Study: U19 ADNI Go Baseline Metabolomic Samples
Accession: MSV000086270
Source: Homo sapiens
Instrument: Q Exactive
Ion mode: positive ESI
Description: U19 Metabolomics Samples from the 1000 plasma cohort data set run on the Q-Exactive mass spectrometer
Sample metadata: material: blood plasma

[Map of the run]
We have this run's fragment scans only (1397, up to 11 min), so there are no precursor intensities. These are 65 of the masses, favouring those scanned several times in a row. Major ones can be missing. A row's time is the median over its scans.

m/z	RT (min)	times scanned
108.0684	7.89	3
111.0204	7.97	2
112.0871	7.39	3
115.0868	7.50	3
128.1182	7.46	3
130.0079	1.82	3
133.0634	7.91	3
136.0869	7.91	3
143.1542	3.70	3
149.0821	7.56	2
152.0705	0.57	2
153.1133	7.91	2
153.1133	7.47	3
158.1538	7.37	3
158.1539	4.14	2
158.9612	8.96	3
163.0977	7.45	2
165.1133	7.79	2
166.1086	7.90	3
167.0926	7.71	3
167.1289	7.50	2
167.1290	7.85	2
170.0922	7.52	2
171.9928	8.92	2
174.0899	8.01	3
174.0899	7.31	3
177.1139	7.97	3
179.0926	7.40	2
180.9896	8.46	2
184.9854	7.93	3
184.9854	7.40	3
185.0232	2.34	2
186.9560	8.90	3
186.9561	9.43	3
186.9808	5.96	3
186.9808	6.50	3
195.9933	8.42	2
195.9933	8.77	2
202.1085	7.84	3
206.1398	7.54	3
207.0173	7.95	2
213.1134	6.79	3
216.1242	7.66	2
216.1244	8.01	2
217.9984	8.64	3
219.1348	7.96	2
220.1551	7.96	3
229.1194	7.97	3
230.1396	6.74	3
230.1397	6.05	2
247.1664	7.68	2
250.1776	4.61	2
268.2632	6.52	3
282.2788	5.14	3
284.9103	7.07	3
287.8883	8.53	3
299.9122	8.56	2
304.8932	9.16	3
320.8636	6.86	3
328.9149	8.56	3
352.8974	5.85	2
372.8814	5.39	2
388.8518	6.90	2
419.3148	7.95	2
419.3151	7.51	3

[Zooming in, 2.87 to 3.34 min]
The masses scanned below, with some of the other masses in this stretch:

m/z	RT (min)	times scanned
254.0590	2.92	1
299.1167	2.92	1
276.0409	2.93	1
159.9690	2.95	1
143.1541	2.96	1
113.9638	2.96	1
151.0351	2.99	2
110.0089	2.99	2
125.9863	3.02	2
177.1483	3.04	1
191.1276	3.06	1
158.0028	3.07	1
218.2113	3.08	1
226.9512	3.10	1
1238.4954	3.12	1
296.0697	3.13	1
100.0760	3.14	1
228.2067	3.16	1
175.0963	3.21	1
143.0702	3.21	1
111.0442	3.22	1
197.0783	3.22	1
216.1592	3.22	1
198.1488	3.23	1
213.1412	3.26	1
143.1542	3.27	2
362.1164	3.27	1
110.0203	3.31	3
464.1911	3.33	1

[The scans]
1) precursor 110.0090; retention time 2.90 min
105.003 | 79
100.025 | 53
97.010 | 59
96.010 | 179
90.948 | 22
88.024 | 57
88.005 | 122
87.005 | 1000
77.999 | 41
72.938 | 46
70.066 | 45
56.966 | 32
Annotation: Probably not a sample metabolite as such: magnesium adduct ion, MgC3H4NO2+. Estimated probability 0.94.

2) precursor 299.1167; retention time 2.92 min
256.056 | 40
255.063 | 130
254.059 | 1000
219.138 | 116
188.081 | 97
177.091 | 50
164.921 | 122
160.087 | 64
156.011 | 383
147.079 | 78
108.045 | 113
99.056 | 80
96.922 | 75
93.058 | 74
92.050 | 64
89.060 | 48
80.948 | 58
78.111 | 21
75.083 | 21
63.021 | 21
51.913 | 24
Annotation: Mass differences fit C2H7N to 254.059. Small ions: 160.087 C9H10N3+, 108.045 C6H6NO+, 99.056 C4H7N2O+, 92.050 C6H6N+. Formula candidates: C12H19N4O3S+, score 0.30.

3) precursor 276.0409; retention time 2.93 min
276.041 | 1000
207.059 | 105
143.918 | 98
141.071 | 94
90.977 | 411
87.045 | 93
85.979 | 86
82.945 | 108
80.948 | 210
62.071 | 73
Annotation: The ion is C10H11N3NaO3S+. Another ion of the same compound would help confirm this.

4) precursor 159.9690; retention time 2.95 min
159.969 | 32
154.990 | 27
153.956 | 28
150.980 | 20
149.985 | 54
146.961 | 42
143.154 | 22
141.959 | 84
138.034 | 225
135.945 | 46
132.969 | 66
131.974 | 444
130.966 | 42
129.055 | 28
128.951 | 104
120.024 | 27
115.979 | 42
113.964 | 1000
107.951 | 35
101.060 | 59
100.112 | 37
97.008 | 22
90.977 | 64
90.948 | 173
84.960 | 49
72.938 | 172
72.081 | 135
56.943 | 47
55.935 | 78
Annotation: Likely inorganic or metal-containing ion. Estimated probability 0.80.

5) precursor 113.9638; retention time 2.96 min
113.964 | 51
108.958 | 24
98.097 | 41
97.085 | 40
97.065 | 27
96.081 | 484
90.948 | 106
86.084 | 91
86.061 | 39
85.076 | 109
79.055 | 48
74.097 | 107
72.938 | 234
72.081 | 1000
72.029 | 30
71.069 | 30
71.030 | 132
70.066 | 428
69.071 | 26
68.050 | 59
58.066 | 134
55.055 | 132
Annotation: No annotation.

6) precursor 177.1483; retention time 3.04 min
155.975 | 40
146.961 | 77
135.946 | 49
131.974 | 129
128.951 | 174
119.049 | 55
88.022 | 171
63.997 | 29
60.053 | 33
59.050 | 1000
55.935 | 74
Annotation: Ion formula probably C9H21O3+. Estimated probability 0.85. Class: Organooxygen compounds.
Peak formulas, by exact mass: 59.050 C3H7O+

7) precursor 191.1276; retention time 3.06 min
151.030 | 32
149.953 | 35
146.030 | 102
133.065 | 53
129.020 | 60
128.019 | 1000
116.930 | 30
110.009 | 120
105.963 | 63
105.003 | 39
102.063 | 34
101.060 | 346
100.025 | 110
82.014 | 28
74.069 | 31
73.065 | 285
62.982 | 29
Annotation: C9H19O4+; most likely C9H18O4 as [M+H]+. No structure assigned. Much of the strong signal is not assigned to this ion.

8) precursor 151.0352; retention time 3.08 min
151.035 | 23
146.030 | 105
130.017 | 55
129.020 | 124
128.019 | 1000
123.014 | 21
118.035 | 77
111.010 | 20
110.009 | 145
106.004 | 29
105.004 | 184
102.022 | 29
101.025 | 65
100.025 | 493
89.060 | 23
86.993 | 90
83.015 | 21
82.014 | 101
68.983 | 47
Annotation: Probably not a sample metabolite as such: magnesium adduct ion, MgC5H7N2O2+. Estimated probability 0.79.

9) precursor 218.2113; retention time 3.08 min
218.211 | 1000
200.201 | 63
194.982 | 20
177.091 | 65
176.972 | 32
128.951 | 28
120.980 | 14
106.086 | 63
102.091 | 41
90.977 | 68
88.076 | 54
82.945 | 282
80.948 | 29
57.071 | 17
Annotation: The ion is C12H28NO2+.

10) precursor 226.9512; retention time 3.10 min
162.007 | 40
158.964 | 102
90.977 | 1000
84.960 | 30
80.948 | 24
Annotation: Likely salt cluster ion. Estimated probability 0.80.

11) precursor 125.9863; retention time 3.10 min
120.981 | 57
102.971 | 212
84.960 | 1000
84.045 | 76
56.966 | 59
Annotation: Probably not a sample metabolite as such: calcium adduct ion, CaC3H4NO2+. Estimated probability 0.65.

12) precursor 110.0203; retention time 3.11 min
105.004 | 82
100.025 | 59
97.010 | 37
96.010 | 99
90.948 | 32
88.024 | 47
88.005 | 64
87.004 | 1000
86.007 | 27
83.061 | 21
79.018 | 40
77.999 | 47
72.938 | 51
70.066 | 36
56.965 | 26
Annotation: Likely inorganic or metal-containing ion. Estimated probability 0.91.

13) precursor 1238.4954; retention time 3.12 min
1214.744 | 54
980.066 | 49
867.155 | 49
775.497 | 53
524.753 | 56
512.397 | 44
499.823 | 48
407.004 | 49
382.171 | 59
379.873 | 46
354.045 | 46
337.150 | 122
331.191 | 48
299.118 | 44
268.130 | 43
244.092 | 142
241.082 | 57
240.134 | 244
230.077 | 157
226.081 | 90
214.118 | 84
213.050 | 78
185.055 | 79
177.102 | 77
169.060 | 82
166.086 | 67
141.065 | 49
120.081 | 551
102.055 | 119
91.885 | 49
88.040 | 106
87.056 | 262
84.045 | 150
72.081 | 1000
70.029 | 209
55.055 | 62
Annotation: Small ions: 169.060 C7H9N2O3+, 120.081 C8H10N+, 102.055 C4H8NO2+, 88.040 C3H6NO2+, 87.056 C3H7N2O+, 84.045 C4H6NO+, 70.029 C3H4NO+. Often a marker: 120.081 (phenylalanine immonium); isomers are possible.

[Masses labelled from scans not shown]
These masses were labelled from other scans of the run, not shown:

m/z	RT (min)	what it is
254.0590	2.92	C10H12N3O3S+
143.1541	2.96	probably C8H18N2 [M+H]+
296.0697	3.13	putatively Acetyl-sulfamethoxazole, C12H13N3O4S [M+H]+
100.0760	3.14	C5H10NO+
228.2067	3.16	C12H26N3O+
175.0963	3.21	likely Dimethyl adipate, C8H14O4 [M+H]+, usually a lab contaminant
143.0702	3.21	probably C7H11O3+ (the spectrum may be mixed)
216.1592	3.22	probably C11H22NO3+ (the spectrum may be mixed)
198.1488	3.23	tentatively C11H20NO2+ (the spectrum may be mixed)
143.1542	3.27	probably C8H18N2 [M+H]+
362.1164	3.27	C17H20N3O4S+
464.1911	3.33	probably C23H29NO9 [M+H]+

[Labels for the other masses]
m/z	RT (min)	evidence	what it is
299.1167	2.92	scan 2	no label
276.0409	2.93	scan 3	probably C10H11N3NaO3S+
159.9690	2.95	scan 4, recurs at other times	probably an inorganic or metal-containing ion (perhaps background, or a peak's tail)
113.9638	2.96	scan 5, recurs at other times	no label (perhaps background, or a peak's tail)
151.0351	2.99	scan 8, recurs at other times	probably a magnesium adduct ion (perhaps background, or a peak's tail)
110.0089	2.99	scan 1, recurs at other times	probably a magnesium adduct ion (perhaps background, or a peak's tail)
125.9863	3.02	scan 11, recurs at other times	probably a calcium adduct ion (perhaps background, or a peak's tail)
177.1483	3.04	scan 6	tentatively C9H21O3+
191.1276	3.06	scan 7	probably C9H18O4 [M+H]+ (the spectrum may be mixed)
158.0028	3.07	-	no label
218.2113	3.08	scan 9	probably C12H28NO2+
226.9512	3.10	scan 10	probably a salt cluster ion
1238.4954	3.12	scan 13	no label
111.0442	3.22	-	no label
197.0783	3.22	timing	probably [M+Na]+ of the molecule that gives 175.0963 (likely Dimethyl adipate), usually a lab contaminant
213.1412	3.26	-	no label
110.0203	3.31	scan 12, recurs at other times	probably an inorganic or metal-containing ion (perhaps background, or a peak's tail)

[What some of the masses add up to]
- At 3.21 min, 2 masses probably come from one molecule, likely Dimethyl adipate (C8H14O4), usually a lab contaminant: 175.0963 [M+H]+ and 197.0783 [M+Na]+.